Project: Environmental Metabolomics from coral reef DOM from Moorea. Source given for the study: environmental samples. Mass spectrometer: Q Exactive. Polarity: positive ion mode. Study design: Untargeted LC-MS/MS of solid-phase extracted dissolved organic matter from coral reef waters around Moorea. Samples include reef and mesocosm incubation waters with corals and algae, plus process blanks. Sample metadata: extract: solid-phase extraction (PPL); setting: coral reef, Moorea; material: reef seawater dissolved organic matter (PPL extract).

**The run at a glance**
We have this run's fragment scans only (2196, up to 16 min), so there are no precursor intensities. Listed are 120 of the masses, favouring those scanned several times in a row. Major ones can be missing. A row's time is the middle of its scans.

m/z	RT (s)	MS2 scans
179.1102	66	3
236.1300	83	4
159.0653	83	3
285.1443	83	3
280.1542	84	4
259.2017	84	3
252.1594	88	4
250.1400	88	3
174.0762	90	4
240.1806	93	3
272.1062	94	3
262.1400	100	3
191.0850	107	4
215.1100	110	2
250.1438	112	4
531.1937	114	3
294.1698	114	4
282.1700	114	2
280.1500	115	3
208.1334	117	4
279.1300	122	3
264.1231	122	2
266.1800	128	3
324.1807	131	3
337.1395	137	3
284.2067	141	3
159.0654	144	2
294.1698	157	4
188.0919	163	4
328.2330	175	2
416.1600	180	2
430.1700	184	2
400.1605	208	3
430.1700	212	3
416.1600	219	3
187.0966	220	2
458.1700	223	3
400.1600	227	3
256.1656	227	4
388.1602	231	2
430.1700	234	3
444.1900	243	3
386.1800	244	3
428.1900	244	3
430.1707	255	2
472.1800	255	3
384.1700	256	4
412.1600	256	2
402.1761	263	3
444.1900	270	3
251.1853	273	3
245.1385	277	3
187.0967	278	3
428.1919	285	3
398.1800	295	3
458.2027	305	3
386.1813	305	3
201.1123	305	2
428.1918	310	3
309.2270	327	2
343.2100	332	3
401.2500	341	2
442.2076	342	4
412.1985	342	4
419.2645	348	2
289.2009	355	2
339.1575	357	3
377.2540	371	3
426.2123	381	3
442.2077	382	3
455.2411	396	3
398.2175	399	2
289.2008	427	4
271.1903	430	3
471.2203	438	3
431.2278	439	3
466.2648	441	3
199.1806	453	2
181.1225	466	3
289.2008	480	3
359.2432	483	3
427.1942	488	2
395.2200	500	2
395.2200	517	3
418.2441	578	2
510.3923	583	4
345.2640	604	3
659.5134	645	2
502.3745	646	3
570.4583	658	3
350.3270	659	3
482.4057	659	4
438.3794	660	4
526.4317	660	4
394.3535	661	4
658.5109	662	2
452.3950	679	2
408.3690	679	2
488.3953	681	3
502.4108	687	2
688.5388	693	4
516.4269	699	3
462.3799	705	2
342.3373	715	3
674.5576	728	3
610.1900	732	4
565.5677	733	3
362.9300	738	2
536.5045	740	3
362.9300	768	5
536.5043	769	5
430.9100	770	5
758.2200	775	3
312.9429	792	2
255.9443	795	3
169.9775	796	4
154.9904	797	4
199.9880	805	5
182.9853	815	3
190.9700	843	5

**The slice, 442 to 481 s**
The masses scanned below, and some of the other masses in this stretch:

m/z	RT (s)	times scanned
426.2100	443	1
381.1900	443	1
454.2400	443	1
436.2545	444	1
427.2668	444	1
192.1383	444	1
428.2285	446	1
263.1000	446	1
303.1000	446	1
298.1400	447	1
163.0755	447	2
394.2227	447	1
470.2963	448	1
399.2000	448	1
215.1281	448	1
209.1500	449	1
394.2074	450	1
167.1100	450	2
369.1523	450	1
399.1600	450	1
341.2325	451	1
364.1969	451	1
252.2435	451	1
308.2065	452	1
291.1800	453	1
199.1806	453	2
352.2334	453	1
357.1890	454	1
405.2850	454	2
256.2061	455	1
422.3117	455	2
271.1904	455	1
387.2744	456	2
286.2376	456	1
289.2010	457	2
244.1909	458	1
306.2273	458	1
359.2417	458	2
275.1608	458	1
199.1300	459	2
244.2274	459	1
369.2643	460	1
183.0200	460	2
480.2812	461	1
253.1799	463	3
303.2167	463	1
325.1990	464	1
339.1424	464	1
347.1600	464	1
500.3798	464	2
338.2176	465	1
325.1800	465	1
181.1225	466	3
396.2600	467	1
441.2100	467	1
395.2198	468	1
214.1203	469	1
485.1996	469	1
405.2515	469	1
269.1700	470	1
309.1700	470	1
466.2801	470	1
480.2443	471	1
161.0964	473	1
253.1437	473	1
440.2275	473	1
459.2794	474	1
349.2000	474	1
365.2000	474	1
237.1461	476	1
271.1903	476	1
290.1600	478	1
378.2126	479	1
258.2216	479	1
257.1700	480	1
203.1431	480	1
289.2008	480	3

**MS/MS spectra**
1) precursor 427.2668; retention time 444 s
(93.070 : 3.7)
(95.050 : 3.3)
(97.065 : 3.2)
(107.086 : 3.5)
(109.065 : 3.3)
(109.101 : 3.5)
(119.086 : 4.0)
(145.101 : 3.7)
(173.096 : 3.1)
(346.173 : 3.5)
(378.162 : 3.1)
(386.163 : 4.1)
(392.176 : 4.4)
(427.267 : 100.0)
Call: Ion formula probably C21H40NaO7+. This ion alone may not settle the call.
Assigned peaks:
m/z 427.267 precursor
m/z 173.096 C12H13O+
m/z 145.101 C11H13+
m/z 119.086 C9H11+
m/z 109.101 C8H13+
m/z 109.065 C7H9O+
m/z 107.086 C8H11+
m/z 97.065 C6H9O+
m/z 95.050 C6H7O+
m/z 93.070 C7H9+

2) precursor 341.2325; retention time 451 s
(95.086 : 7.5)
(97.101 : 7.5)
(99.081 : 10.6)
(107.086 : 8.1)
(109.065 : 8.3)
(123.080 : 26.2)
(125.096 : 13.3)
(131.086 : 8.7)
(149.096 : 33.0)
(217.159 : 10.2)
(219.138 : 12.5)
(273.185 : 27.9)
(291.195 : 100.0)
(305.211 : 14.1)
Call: Likely formula C19H32O5 ([M+H]+, ion C19H33O5+).
Assigned peaks:
m/z 305.211 C19H29O3+ (2 H2O lost)
m/z 291.195 C18H27O3+
m/z 273.185 C18H25O2+
m/z 149.096 C10H13O+ (C9H20O4 lost)
m/z 131.086 C10H11+
m/z 125.096 C8H13O+
m/z 123.080 C8H11O+
m/z 109.065 C7H9O+
m/z 107.086 C8H11+
m/z 99.081 C6H11O+
m/z 97.101 C7H13+
m/z 95.086 C7H11+

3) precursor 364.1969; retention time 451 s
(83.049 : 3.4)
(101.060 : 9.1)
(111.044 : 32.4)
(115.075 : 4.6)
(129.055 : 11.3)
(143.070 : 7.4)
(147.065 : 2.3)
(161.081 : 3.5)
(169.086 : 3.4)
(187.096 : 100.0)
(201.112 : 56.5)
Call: Likely formula C16H26O8 ([M+NH4]+, ion C16H30NO8+).
Assigned peaks:
m/z 201.112 C10H17O4+ (C6H13NO4 lost)
m/z 187.096 C9H15O4+ (C7H15NO4 lost)
m/z 143.070 C7H11O3+
m/z 129.055 C6H9O3+
m/z 115.075 C6H11O2+
m/z 111.044 C6H7O2+
m/z 101.060 C5H9O2+

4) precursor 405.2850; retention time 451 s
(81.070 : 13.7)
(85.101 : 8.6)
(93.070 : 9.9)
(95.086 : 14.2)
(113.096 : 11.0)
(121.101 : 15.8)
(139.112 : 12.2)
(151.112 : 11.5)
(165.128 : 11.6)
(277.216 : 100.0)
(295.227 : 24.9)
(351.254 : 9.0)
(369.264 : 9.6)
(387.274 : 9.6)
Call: Tentatively the lipid MG 18:1;O3 (C21H40O7, [M+H]+).
Assigned peaks:
m/z 387.274 C21H39O6+ (H2O lost)
m/z 369.264 C21H37O5+ (2 H2O lost)
m/z 351.254 C21H35O4+ (3 H2O lost)
m/z 295.227 C18H31O3+
m/z 277.216 C18H29O2+
m/z 165.128 C11H17O+
m/z 151.112 C10H15O+
m/z 139.112 C9H15O+
m/z 121.101 C9H13+
m/z 113.096 C7H13O+
m/z 95.086 C7H11+
m/z 93.070 C7H9+
m/z 85.101 C6H13+
m/z 81.070 C6H9+

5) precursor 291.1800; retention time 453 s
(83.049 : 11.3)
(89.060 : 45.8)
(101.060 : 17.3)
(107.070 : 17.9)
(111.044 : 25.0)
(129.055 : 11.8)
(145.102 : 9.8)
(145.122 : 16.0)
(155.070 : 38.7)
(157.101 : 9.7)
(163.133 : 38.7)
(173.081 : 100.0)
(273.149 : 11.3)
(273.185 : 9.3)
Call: [M+H]+ of C14H26O6; a weak lead is 6-[2-(2-butoxyethoxy)ethoxy]-6-oxohexanoic acid, CCCCOCCOCCOC(=O)CCCCC(=O)O or something close to it.
Assigned peaks:
m/z 173.081 C8H13O4+ (C6H14O2 lost)
m/z 163.133 C8H19O3+ (C6H8O3 lost)
m/z 157.101 C12H13+
m/z 155.070 C8H11O3+
m/z 145.122 C8H17O2+ (C6H10O4 lost)
m/z 145.102 C11H13+
m/z 129.055 C6H9O3+ (C8H18O3 lost)
m/z 111.044 C6H7O2+
m/z 107.070 C4H11O3+ (C10H16O3 lost)
m/z 101.060 C5H9O2+ (C9H18O4 lost)
m/z 89.060 C4H9O2+
m/z 83.049 C5H7O+
Ranked candidates for C14H26O6 [M+H]+:
6-[2-(2-butoxyethoxy)ethoxy]-6-oxohexanoic acid, CCCCOCCOCCOC(=O)CCCCC(=O)O 0.20
not listed 0.80

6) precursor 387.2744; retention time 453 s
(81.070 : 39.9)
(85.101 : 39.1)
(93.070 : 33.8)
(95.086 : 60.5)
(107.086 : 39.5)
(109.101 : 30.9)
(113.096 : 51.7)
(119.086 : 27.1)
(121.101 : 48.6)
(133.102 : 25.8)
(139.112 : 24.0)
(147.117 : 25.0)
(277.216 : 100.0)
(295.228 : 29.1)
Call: Comes out with scan 4, and the two masses fit one molecule, C21H40O7, as [M+H]+ there and [M+H-H2O]+ here. That would make the ion C21H39O6+.
Assigned peaks:
m/z 277.216 C18H29O2+
m/z 147.117 C11H15+
m/z 139.112 C9H15O+
m/z 133.102 C10H13+
m/z 121.101 C9H13+
m/z 119.086 C9H11+
m/z 113.096 C7H13O+
m/z 109.101 C8H13+
m/z 107.086 C8H11+
m/z 95.086 C7H11+
m/z 93.070 C7H9+
m/z 85.101 C6H13+
m/z 81.070 C6H9+

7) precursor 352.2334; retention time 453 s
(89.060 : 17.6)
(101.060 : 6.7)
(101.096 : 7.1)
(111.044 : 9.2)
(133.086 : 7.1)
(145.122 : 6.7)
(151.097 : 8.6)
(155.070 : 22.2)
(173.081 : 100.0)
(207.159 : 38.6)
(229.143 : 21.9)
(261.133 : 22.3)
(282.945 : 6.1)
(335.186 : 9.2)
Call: Tentatively 6-[2-[2-(2-butoxyethoxy)ethoxy]ethoxy]-6-oxohexanoic acid, CCCCOCCOCCOCCOC(=O)CCCCC(=O)O (C16H30O7, [M+NH4]+).
Assigned peaks:
m/z 207.159 C10H23O4+ (C6H11NO3 lost)
m/z 173.081 C8H13O4+
m/z 155.070 C8H11O3+
m/z 151.097 C6H15O4+
m/z 145.122 C8H17O2+
m/z 133.086 C6H13O3+
m/z 111.044 C6H7O2+
m/z 101.096 C6H13O+
m/z 101.060 C5H9O2+
m/z 89.060 C4H9O2+
Ranked candidates for C16H30O7 [M+NH4]+:
6-[2-[2-(2-butoxyethoxy)ethoxy]ethoxy]-6-oxohexanoic acid, CCCCOCCOCCOCCOC(=O)CCCCC(=O)O 0.55
not listed 0.45

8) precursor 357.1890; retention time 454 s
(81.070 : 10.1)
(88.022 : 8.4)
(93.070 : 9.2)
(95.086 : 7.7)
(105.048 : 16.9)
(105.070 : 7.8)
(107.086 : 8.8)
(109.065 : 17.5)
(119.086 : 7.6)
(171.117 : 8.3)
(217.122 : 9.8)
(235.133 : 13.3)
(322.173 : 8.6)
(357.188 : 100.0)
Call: Elutes with scan 7, and the two masses fit one molecule, C16H30O7, as [M+NH4]+ there and [M+Na]+ here. That would make the ion C16H30NaO7+.
Assigned peaks:
m/z 357.188 precursor
m/z 235.133 C14H19O3+
m/z 217.122 C14H17O2+
m/z 171.117 C13H15+
m/z 119.086 C9H11+
m/z 109.065 C7H9O+
m/z 107.086 C8H11+
m/z 105.070 C8H9+
m/z 95.086 C7H11+
m/z 93.070 C7H9+
m/z 81.070 C6H9+

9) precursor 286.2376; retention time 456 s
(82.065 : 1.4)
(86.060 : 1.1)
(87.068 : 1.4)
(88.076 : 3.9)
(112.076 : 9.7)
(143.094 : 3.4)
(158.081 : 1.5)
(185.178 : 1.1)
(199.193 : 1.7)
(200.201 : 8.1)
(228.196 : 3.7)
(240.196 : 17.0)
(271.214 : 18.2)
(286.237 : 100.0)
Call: Ion formula probably C16H32NO3+.
Assigned peaks:
m/z 286.237 precursor
m/z 240.196 C14H26NO2+ (C2H6O lost)
m/z 228.196 C13H26NO2+ (C3H6O lost)
m/z 200.201 C12H26NO+ (C4H6O2 lost)
m/z 158.081 C7H12NO3+ (C9H20 lost)
m/z 112.076 C6H10NO+ (C10H22O2 lost)
m/z 88.076 C4H10NO+ (C12H22O2 lost)
m/z 86.060 C4H8NO+
m/z 82.065 C5H8N+

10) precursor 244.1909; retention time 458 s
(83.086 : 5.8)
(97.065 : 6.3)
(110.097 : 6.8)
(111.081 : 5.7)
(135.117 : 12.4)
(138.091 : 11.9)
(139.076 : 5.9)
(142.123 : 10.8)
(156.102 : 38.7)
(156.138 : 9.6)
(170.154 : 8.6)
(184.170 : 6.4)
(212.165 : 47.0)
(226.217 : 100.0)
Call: Likely formula C13H25NO3 ([M+H]+, ion C13H26NO3+).

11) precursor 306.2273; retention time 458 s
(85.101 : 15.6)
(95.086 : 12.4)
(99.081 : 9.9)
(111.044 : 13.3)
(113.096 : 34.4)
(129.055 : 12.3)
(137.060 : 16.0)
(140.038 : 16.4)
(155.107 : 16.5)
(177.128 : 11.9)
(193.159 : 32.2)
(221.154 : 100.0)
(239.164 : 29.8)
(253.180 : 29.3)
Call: Likely formula C15H28O5 ([M+NH4]+, ion C15H32NO5+).
Assigned peaks:
m/z 253.180 C15H25O3+ (2 H2O + NH3 lost)
m/z 239.164 C14H23O3+
m/z 221.154 C14H21O2+
m/z 193.159 C13H21O+
m/z 177.128 C12H17O+
m/z 155.107 C9H15O2+
m/z 137.060 C8H9O2+
m/z 129.055 C6H9O3+
m/z 113.096 C7H13O+ (C8H19NO4 lost)
m/z 111.044 C6H7O2+
m/z 99.081 C6H11O+
m/z 95.086 C7H11+
m/z 85.101 C6H13+

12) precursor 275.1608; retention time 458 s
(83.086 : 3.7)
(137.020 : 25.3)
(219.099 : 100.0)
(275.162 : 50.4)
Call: Ion formula probably C15H24NaO3+.
Assigned peaks:
m/z 275.162 precursor
m/z 219.099 C11H16NaO3+ (C4H8 lost)
m/z 137.020 C5H6NaO3+ (C10H18 lost)

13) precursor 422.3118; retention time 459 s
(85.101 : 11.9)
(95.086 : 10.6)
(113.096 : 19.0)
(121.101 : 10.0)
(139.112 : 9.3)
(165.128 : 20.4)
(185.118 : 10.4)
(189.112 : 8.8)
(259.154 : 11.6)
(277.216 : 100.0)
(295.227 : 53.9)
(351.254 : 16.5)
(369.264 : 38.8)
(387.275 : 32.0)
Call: Elutes with scan 4, and the two masses fit one molecule, C21H40O7, as [M+H]+ there and [M+NH4]+ here. Tentatively the lipid MG 18:1;O3 (C21H40O7, [M+NH4]+).
Assigned peaks:
m/z 387.275 C21H39O6+ (H2O + NH3 lost)
m/z 369.264 C21H37O5+ (2 H2O + NH3 lost)
m/z 351.254 C21H35O4+
m/z 295.227 C18H31O3+
m/z 277.216 C18H29O2+
m/z 189.112 C9H17O4+
m/z 185.118 C10H17O3+
m/z 165.128 C11H17O+
m/z 139.112 C9H15O+
m/z 121.101 C9H13+
m/z 113.096 C7H13O+
m/z 95.086 C7H11+
m/z 85.101 C6H13+

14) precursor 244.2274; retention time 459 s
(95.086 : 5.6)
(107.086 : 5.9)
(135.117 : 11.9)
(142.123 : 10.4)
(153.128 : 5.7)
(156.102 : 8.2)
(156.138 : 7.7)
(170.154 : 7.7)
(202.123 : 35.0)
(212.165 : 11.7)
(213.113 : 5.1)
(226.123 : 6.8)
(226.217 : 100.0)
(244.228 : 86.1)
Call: Composition C14H30NO2+; not identified further.
Assigned peaks:
m/z 244.228 precursor
m/z 226.217 C14H28NO+ (H2O lost)
m/z 170.154 C10H20NO+ (C4H10O lost)
m/z 156.138 C9H18NO+ (C5H12O lost)
m/z 142.123 C8H16NO+ (C6H14O lost)
m/z 107.086 C8H11+
m/z 95.086 C7H11+

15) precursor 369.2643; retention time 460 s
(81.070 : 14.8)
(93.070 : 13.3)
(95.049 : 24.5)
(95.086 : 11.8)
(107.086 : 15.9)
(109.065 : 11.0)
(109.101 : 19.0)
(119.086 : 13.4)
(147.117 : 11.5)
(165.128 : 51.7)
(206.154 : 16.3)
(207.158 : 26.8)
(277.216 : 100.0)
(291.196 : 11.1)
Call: Composition C21H37O5+; not identified further.
Assigned peaks:
m/z 291.196 C18H27O3+
m/z 277.216 C18H29O2+ (C3H8O3 lost)
m/z 165.128 C11H17O+
m/z 147.117 C11H15+
m/z 119.086 C9H11+
m/z 109.101 C8H13+
m/z 109.065 C7H9O+
m/z 107.086 C8H11+
m/z 95.086 C7H11+
m/z 95.049 C6H7O+
m/z 93.070 C7H9+
m/z 81.070 C6H9+

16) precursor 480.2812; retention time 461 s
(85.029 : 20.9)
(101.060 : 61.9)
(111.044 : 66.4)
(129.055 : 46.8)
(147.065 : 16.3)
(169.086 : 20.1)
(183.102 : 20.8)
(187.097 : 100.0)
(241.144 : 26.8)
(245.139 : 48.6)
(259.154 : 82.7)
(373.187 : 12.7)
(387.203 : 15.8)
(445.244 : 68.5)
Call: Likely formula C22H38O10 ([M+NH4]+, ion C22H42NO10+).
Assigned peaks:
m/z 445.244 C22H37O9+ (H2O + NH3 lost)
m/z 387.203 C19H31O8+
m/z 259.154 C13H23O5+
m/z 245.139 C12H21O5+
m/z 241.144 C13H21O4+
m/z 187.097 C9H15O4+
m/z 183.102 C10H15O3+
m/z 169.086 C9H13O3+
m/z 147.065 C6H11O4+
m/z 129.055 C6H9O3+
m/z 111.044 C6H7O2+
m/z 101.060 C5H9O2+
m/z 85.029 C4H5O2+

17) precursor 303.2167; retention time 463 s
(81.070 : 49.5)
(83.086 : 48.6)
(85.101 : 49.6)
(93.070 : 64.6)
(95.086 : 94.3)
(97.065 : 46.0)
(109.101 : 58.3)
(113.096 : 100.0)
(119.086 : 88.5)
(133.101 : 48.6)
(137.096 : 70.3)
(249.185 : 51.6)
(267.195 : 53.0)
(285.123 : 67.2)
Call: Likely formula C16H30O5 ([M+H]+, ion C16H31O5+).
Assigned peaks:
m/z 267.195 C16H27O3+ (2 H2O lost)
m/z 249.185 C16H25O2+ (3 H2O lost)
m/z 137.096 C9H13O+
m/z 133.101 C10H13+
m/z 119.086 C9H11+
m/z 113.096 C7H13O+ (C9H18O4 lost)
m/z 109.101 C8H13+ (C8H18O5 lost)
m/z 97.065 C6H9O+
m/z 95.086 C7H11+
m/z 93.070 C7H9+
m/z 85.101 C6H13+
m/z 83.086 C6H11+
m/z 81.070 C6H9+

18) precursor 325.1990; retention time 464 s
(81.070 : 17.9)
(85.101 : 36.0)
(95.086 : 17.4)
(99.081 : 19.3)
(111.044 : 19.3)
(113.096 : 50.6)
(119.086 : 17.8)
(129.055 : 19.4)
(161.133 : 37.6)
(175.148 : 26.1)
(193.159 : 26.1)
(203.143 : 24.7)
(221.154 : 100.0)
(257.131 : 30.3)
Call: Appears at about the same time as scan 17, and the two masses fit one molecule, C16H30O5, as [M+H]+ there and [M+Na]+ here. That would make the ion C16H30NaO5+.
Assigned peaks:
m/z 221.154 C14H21O2+
m/z 203.143 C14H19O+
m/z 193.159 C13H21O+
m/z 175.148 C13H19+
m/z 161.133 C12H17+
m/z 129.055 C6H9O3+ (C10H21NaO2 lost)
m/z 119.086 C9H11+
m/z 113.096 C7H13O+
m/z 111.044 C6H7O2+
m/z 99.081 C6H11O+
m/z 95.086 C7H11+
m/z 85.101 C6H13+
m/z 81.070 C6H9+

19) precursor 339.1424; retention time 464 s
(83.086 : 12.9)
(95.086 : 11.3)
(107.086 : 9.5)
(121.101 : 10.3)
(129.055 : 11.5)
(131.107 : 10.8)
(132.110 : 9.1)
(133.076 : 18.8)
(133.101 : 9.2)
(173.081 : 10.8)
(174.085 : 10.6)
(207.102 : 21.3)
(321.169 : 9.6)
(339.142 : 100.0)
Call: Likely formula C15H24O7 ([M+Na]+, ion C15H24NaO7+). This ion alone may not settle the call.
Assigned peaks:
m/z 339.142 precursor
m/z 207.102 C12H15O3+
m/z 173.081 C8H13O4+ (C7H11NaO3 lost)
m/z 133.101 C10H13+
m/z 131.107 C7H15O2+
m/z 129.055 C6H9O3+
m/z 121.101 C9H13+
m/z 107.086 C8H11+
m/z 95.086 C7H11+
m/z 83.086 C6H11+

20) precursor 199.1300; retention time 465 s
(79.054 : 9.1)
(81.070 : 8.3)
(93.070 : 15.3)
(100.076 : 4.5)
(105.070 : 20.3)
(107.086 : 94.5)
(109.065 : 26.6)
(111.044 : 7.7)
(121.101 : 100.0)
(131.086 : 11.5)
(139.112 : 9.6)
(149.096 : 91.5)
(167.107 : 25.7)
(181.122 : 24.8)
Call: Unassigned.

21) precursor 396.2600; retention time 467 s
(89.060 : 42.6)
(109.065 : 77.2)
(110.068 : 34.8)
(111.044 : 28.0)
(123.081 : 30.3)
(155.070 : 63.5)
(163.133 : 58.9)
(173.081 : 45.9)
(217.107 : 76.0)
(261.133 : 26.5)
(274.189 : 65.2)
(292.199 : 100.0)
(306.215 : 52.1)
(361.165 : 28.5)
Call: Likely formula C18H34O8 ([M+NH4]+, ion C18H38NO8+). This scan alone may not settle the call.
Assigned peaks:
m/z 217.107 C10H17O5+
m/z 173.081 C8H13O4+
m/z 163.133 C8H19O3+
m/z 155.070 C8H11O3+
m/z 123.081 C8H11O+
m/z 111.044 C6H7O2+
m/z 109.065 C7H9O+
m/z 89.060 C4H9O2+
Ranked candidates for C18H34O8 [M+NH4]+:
CCCCOCCOCCOC(=O)CCCCC(=O)OCCOCCO (in silico) 0.18
not listed 0.82

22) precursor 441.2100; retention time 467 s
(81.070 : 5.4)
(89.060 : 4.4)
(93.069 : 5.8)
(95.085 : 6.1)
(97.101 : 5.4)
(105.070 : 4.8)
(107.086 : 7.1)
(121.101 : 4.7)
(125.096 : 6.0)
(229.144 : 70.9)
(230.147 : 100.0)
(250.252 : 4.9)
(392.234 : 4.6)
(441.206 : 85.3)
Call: Fragments with one fitting formula: 125.096 C8H13O+, 107.086 C8H11+, 97.101 C7H13+, 95.085 C7H11+, 93.069 C7H9+, 81.070 C6H9+.

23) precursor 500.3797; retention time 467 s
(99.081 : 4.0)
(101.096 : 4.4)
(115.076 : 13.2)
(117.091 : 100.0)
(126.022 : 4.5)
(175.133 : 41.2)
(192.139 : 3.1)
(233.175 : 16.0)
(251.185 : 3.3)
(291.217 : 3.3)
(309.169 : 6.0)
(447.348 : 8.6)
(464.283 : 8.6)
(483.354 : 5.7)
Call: Likely PPG (8), CC(O)COC(C)COC(C)COC(C)COC(C)COC(C)COC(C)COC(C)CO or a close isomer (C24H50O9, [M+NH4]+).
Assigned peaks:
m/z 483.354 C24H51O9+ (NH3 lost)
m/z 233.175 C12H25O4+
m/z 175.133 C9H19O3+
m/z 117.091 C6H13O2+
m/z 115.076 C6H11O2+
m/z 101.096 C6H13O+
m/z 99.081 C6H11O+
Ranked candidates for C24H50O9 [M+NH4]+:
PPG (8), CC(O)COC(C)COC(C)COC(C)COC(C)COC(C)COC(C)COC(C)CO 0.21
not listed 0.79

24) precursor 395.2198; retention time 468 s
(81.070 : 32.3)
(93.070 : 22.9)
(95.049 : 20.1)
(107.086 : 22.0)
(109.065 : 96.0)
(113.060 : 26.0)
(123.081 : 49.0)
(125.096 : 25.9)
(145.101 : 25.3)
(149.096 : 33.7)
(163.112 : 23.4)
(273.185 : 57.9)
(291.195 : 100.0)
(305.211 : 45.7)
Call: Ion formula probably C19H36ClO6+. This ion alone may not settle the call.
Assigned peaks:
m/z 305.211 C19H29O3+
m/z 291.195 C18H27O3+
m/z 273.185 C18H25O2+
m/z 163.112 C11H15O+
m/z 149.096 C10H13O+
m/z 145.101 C11H13+
m/z 125.096 C8H13O+
m/z 123.081 C8H11O+
m/z 113.060 C6H9O2+
m/z 109.065 C7H9O+
m/z 107.086 C8H11+
m/z 95.049 C6H7O+
m/z 93.070 C7H9+
m/z 81.070 C6H9+

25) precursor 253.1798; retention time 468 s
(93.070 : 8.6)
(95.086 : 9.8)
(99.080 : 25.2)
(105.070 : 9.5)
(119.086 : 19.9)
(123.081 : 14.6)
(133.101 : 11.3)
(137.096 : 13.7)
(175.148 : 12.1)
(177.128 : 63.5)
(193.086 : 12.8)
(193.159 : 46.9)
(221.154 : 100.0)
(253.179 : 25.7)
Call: Likely formula C15H24O3 ([M+H]+, ion C15H25O3+).
Assigned peaks:
m/z 253.179 precursor
m/z 221.154 C14H21O2+ (CH4O lost)
m/z 193.159 C13H21O+ (C2H4O2 lost)
m/z 177.128 C12H17O+ (C3H8O2 lost)
m/z 175.148 C13H19+ (C2H6O3 lost)
m/z 137.096 C9H13O+ (C6H12O2 lost)
m/z 133.101 C10H13+ (C5H12O3 lost)
m/z 123.081 C8H11O+ (C7H14O2 lost)
m/z 119.086 C9H11+ (C6H14O3 lost)
m/z 105.070 C8H9+ (C7H16O3 lost)
m/z 99.080 C6H11O+ (C9H14O2 lost)
m/z 95.086 C7H11+ (C8H14O3 lost)
m/z 93.070 C7H9+ (C8H16O3 lost)

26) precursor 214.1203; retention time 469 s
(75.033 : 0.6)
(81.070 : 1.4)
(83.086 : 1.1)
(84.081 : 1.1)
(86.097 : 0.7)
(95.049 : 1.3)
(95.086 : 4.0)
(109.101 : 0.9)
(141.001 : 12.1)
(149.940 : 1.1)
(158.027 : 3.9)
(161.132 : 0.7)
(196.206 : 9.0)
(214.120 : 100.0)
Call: Composition C12H17NNaO+; not identified further. This ion alone may not settle the call.

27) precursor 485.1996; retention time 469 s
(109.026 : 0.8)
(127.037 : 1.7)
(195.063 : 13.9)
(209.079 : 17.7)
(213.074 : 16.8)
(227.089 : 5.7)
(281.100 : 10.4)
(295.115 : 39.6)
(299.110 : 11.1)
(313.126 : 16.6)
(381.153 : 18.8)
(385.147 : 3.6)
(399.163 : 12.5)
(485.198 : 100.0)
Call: Likely formula C21H34O11 ([M+Na]+, ion C21H34NaO11+).
Assigned peaks:
m/z 485.198 precursor
m/z 399.163 C17H28NaO9+ (C4H6O2 lost)
m/z 385.147 C16H26NaO9+ (C5H8O2 lost)
m/z 381.153 C17H26NaO8+ (C4H8O3 lost)
m/z 313.126 C13H22NaO7+ (C8H12O4 lost)
m/z 299.110 C12H20NaO7+ (C9H14O4 lost)
m/z 295.115 C13H20NaO6+ (C8H14O5 lost)
m/z 281.100 C12H18NaO6+
m/z 227.089 C9H16NaO5+
m/z 213.074 C8H14NaO5+
m/z 209.079 C9H14NaO4+
m/z 195.063 C8H12NaO4+
m/z 127.037 C4H8NaO3+
Ranked candidates for C21H34O11 [M+Na]+:
COC(=O)CC(C)OC(=O)CC(C)OC(=O)CC(C)OC(=O)CC(C)OC(=O)CC(C)O (in silico) 0.20
not listed 0.80

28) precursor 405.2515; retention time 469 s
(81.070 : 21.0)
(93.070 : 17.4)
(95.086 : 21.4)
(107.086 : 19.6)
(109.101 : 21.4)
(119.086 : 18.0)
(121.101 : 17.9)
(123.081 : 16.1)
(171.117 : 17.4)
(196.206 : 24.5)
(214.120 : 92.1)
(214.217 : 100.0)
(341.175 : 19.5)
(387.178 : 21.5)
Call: Ion formula probably C24H34N2NaO2+.
Assigned peaks:
m/z 214.217 C13H28NO+ (C11H6NNaO lost)
m/z 214.120 C12H17NNaO+ (C12H17NO lost)
m/z 196.206 C13H26N+
m/z 171.117 C13H15+
m/z 123.081 C8H11O+
m/z 121.101 C9H13+
m/z 119.086 C9H11+
m/z 109.101 C8H13+
m/z 107.086 C8H11+
m/z 95.086 C7H11+
m/z 93.070 C7H9+
m/z 81.070 C6H9+

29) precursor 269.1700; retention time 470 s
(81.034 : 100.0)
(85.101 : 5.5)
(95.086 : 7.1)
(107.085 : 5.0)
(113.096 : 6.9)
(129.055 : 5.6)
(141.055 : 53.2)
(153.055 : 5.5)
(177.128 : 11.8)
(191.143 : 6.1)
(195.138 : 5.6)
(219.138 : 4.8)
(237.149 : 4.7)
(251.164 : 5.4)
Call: Fragments with one fitting formula: 113.096 C7H13O+, 95.086 C7H11+, 85.101 C6H13+, 81.034 C5H5O+.

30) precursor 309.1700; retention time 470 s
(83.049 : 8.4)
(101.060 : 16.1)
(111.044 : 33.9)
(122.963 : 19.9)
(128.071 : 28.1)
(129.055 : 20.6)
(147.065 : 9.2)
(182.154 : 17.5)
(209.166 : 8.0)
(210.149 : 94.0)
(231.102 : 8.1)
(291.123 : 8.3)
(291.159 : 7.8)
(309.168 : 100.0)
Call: Fragments with one fitting formula: 147.065 C6H11O4+, 129.055 C6H9O3+, 128.071 C6H10NO2+, 111.044 C6H7O2+, 101.060 C5H9O2+, 83.049 C5H7O+.

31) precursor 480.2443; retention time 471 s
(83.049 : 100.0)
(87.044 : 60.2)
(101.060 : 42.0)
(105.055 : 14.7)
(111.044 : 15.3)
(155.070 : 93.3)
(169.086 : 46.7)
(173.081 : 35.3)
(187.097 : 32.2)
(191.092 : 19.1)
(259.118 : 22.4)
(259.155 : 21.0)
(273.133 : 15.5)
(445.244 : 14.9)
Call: Elutes with scan 27, and together they fit one molecule, C21H34O11, as [M+Na]+ there and [M+NH4]+ here. The ion is then C21H38NO11+.
Assigned peaks:
m/z 273.133 C13H21O6+
m/z 259.155 C13H23O5+
m/z 259.118 C12H19O6+
m/z 191.092 C8H15O5+
m/z 187.097 C9H15O4+
m/z 173.081 C8H13O4+
m/z 169.086 C9H13O3+
m/z 155.070 C8H11O3+
m/z 111.044 C6H7O2+
m/z 105.055 C4H9O3+
m/z 101.060 C5H9O2+
m/z 87.044 C4H7O2+
m/z 83.049 C5H7O+

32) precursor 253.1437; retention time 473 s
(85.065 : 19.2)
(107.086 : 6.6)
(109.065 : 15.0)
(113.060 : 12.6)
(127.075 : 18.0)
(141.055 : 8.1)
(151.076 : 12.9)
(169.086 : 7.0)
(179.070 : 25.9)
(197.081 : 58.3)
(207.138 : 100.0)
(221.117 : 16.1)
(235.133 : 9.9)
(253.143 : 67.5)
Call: Likely formula C14H20O4 ([M+H]+, ion C14H21O4+).
Assigned peaks:
m/z 253.143 precursor
m/z 235.133 C14H19O3+ (H2O lost)
m/z 221.117 C13H17O3+ (CH4O lost)
m/z 207.138 C13H19O2+ (CH2O2 lost)
m/z 197.081 C10H13O4+ (C4H8 lost)
m/z 179.070 C10H11O3+ (C4H10O lost)
m/z 169.086 C9H13O3+ (C5H8O lost)
m/z 151.076 C9H11O2+ (C5H10O2 lost)
m/z 141.055 C7H9O3+ (C7H12O lost)
m/z 127.075 C7H11O2+ (C7H10O2 lost)
m/z 113.060 C6H9O2+ (C8H12O2 lost)
m/z 109.065 C7H9O+ (C7H12O3 lost)
m/z 107.086 C8H11+ (C6H10O4 lost)
m/z 85.065 C5H9O+ (C9H12O3 lost)

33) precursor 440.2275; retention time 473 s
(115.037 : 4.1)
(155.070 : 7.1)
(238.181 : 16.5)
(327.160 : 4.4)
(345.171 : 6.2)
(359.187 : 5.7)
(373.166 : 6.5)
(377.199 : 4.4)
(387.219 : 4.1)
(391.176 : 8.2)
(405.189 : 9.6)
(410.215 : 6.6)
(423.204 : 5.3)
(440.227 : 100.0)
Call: Composition C22H34NO8+; not identified further. This scan alone may not settle the call.
Assigned peaks:
m/z 440.227 precursor
m/z 391.176 C21H27O7+
m/z 373.166 C21H25O6+
m/z 359.187 C21H27O5+
m/z 345.171 C20H25O5+
m/z 327.160 C20H23O4+
m/z 238.181 C14H24NO2+
m/z 155.070 C8H11O3+

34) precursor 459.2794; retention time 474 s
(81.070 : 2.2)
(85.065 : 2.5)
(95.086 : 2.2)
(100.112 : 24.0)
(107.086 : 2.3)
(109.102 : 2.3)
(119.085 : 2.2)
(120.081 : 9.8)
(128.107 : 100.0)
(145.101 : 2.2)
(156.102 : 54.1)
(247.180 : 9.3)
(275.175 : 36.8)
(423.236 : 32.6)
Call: Candidate ion formulas, none certain: C25H39N4O2S+ 0.10. Fragments with one fitting formula: 156.102 C8H14NO2+, 128.107 C7H14NO+, 120.081 C8H10N+, 100.112 C6H14N+.

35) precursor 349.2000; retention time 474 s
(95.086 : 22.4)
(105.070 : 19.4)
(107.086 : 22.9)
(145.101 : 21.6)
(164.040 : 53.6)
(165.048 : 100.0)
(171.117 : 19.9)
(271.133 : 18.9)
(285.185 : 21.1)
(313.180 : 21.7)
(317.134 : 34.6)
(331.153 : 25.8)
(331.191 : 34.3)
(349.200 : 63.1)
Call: Ion formula probably C20H29O5+.
Assigned peaks:
m/z 349.200 precursor
m/z 331.191 C20H27O4+ (H2O lost)
m/z 313.180 C20H25O3+ (2 H2O lost)
m/z 285.185 C19H25O2+ (CH2O2 + H2O lost)
m/z 271.133 C17H19O3+
m/z 171.117 C13H15+ (C7H14O5 lost)
m/z 145.101 C11H13+
m/z 107.086 C8H11+
m/z 105.070 C8H9+
m/z 95.086 C7H11+

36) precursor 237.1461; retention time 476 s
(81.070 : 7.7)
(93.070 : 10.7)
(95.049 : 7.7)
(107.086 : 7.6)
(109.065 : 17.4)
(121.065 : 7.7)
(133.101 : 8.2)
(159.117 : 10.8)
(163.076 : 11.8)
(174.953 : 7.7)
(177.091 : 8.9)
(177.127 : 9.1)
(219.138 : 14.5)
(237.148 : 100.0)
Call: Composition C14H21O3+; not identified further.
Assigned peaks:
m/z 237.148 precursor
m/z 219.138 C14H19O2+ (H2O lost)
m/z 177.127 C12H17O+ (C2H4O2 lost)
m/z 177.091 C11H13O2+ (C3H8O lost)
m/z 163.076 C10H11O2+ (C4H10O lost)
m/z 159.117 C12H15+ (C2H6O3 lost)
m/z 133.101 C10H13+ (C4H8O3 lost)
m/z 121.065 C8H9O+ (C6H12O2 lost)
m/z 109.065 C7H9O+ (C7H12O2 lost)
m/z 107.086 C8H11+ (C6H10O3 lost)
m/z 95.049 C6H7O+ (C8H14O2 lost)
m/z 93.070 C7H9+ (C7H12O3 lost)
m/z 81.070 C6H9+ (C8H12O3 lost)

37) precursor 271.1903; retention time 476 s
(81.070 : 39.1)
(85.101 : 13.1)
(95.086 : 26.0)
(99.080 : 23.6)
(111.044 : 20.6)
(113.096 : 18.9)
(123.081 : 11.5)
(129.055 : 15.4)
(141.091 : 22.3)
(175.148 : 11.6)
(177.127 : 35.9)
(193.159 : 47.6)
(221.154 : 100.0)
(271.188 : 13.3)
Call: Likely formula C15H26O4 ([M+H]+, ion C15H27O4+).
Assigned peaks:
m/z 271.188 precursor
m/z 221.154 C14H21O2+
m/z 193.159 C13H21O+ (C2H6O3 lost)
m/z 177.127 C12H17O+
m/z 175.148 C13H19+
m/z 141.091 C8H13O2+ (C7H14O2 lost)
m/z 129.055 C6H9O3+ (C9H18O lost)
m/z 123.081 C8H11O+ (C7H16O3 lost)
m/z 113.096 C7H13O+ (C8H14O3 lost)
m/z 111.044 C6H7O2+ (C9H20O2 lost)
m/z 99.080 C6H11O+ (C9H16O3 lost)
m/z 95.086 C7H11+ (C8H16O4 lost)
m/z 85.101 C6H13+ (C9H14O4 lost)
m/z 81.070 C6H9+ (C9H18O4 lost)

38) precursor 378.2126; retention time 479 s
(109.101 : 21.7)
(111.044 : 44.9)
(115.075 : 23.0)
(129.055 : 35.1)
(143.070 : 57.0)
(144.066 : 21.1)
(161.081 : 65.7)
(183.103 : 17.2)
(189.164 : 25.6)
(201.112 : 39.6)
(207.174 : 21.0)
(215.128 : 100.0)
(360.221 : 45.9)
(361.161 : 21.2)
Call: Composition C17H32NO8+; not identified further.
Assigned peaks:
m/z 215.128 C11H19O4+ (C6H13NO4 lost)
m/z 207.174 C14H23O+ (C3H9NO7 lost)
m/z 201.112 C10H17O4+ (C7H15NO4 lost)
m/z 189.164 C14H21+
m/z 183.103 C10H15O3+ (C7H17NO5 lost)
m/z 161.081 C7H13O4+
m/z 143.070 C7H11O3+
m/z 129.055 C6H9O3+
m/z 115.075 C6H11O2+
m/z 111.044 C6H7O2+
m/z 109.101 C8H13+

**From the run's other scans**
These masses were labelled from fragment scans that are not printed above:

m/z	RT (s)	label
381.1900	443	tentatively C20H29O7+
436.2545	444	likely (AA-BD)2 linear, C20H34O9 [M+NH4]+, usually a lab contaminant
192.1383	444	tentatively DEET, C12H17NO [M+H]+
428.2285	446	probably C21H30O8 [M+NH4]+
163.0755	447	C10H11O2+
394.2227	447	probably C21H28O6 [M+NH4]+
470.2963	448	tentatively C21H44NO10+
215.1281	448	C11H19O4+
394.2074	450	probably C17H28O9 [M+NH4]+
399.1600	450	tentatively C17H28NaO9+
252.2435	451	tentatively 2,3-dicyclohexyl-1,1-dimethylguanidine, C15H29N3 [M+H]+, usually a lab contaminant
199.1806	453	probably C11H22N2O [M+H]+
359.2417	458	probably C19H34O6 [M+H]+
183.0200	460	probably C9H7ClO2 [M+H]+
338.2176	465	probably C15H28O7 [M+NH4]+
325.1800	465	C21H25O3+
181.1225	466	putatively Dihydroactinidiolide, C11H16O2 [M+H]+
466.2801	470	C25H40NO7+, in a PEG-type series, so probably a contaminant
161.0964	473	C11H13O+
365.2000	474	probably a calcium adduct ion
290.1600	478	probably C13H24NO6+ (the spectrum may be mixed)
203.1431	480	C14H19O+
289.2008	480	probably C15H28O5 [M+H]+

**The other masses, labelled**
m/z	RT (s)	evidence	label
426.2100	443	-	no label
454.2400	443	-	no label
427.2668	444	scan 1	tentatively C21H40NaO7+
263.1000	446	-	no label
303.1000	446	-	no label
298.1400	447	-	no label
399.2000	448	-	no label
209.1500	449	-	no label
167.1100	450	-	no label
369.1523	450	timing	probably [M+Na]+ of the molecule that gives 364.1969 (C16H26O8)
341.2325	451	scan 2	probably C19H32O5 [M+H]+
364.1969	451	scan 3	probably C16H26O8 [M+NH4]+
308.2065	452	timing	probably [M+NH4]+ of the molecule that gives 291.1800 (C14H26O6), usually a lab contaminant
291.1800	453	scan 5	tentatively 6-[2-(2-butoxyethoxy)ethoxy]-6-oxohexanoic acid or an isomer, C14H26O6 [M+H]+, usually a lab contaminant
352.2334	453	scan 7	tentatively 6-[2-[2-(2-butoxyethoxy)ethoxy]ethoxy]-6-oxohexanoic acid, C16H30O7 [M+NH4]+, usually a lab contaminant
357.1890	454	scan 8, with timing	probably [M+Na]+ of the molecule that gives 352.2334 (C16H30O7), usually a lab contaminant
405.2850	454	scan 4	tentatively MG 18:1;O3, C21H40O7 [M+H]+
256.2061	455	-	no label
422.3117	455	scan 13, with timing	probably [M+NH4]+ of the molecule that gives 405.2850 (tentatively MG 18:1;O3)
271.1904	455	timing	probably [M+H-H2O]+ of the molecule that gives 306.2273 (C15H28O5)
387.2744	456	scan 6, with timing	probably [M+H-H2O]+ of the molecule that gives 405.2850 (tentatively MG 18:1;O3)
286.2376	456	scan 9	tentatively C16H32NO3+
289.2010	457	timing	probably [M+H]+ of the molecule that gives 306.2273 (C15H28O5)
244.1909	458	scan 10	probably C13H25NO3 [M+H]+
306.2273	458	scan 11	probably C15H28O5 [M+NH4]+
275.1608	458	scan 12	tentatively C15H24NaO3+
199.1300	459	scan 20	no label
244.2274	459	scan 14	C14H30NO2+
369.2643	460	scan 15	C21H37O5+
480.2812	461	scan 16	probably C22H38O10 [M+NH4]+
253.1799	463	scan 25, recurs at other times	probably C15H24O3 [M+H]+ (perhaps background, or a peak's tail)
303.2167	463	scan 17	probably C16H30O5 [M+H]+
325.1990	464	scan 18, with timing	probably [M+Na]+ of the molecule that gives 303.2167 (C16H30O5)
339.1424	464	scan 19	probably C15H24O7 [M+Na]+
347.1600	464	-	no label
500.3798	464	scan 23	likely PPG (8) or an isomer, C24H50O9 [M+NH4]+, usually a lab contaminant
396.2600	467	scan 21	probably C18H34O8 [M+NH4]+
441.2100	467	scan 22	no label
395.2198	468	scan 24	tentatively C19H36ClO6+
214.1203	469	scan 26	probably C12H17NNaO+
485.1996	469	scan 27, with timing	probably [M+Na]+ of the molecule that gives 480.2443 (C21H34O11)
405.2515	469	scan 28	tentatively C24H34N2NaO2+
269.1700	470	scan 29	no label
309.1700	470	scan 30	no label
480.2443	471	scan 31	probably C21H34O11 [M+NH4]+
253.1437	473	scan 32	probably C14H20O4 [M+H]+
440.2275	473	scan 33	probably C22H34NO8+
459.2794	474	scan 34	no label
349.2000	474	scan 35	tentatively C20H29O5+
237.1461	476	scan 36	C14H21O3+
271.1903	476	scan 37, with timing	probably [M+H-H2O]+ of the molecule that gives 289.2008 (C15H28O5)
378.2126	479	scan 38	C17H32NO8+
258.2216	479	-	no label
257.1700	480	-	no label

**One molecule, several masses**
- At 451 s, 2 masses probably come from one molecule, C16H26O8: 364.1969 [M+NH4]+ and 369.1523 [M+Na]+.
- At 453 s, 2 masses probably come from one molecule, tentatively 6-[2-(2-butoxyethoxy)ethoxy]-6-oxohexanoic acid or an isomer (C14H26O6), usually a lab contaminant: 291.1800 [M+H]+ and 308.2065 [M+NH4]+.
- At 453 s, 2 masses probably come from one molecule, tentatively 6-[2-[2-(2-butoxyethoxy)ethoxy]ethoxy]-6-oxohexanoic acid (C16H30O7), usually a lab contaminant: 352.2334 [M+NH4]+ and 357.1890 [M+Na]+.
- At 454 s, 3 masses probably come from one molecule, tentatively MG 18:1;O3 (C21H40O7): 405.2850 [M+H]+, 422.3117 [M+NH4]+ and 387.2744 [M+H-H2O]+.
- At 458 s, 3 masses probably come from one molecule, C15H28O5: 306.2273 [M+NH4]+, 289.2010 [M+H]+ and 271.1904 [M+H-H2O]+.
- At 463 s, 2 masses probably come from one molecule, C16H30O5: 303.2167 [M+H]+ and 325.1990 [M+Na]+.
- At 471 s, 2 masses probably come from one molecule, C21H34O11: 480.2443 [M+NH4]+ and 485.1996 [M+Na]+.
- At 480 s, 2 masses probably come from one molecule, C15H28O5: 289.2008 [M+H]+ and 271.1903 [M+H-H2O]+.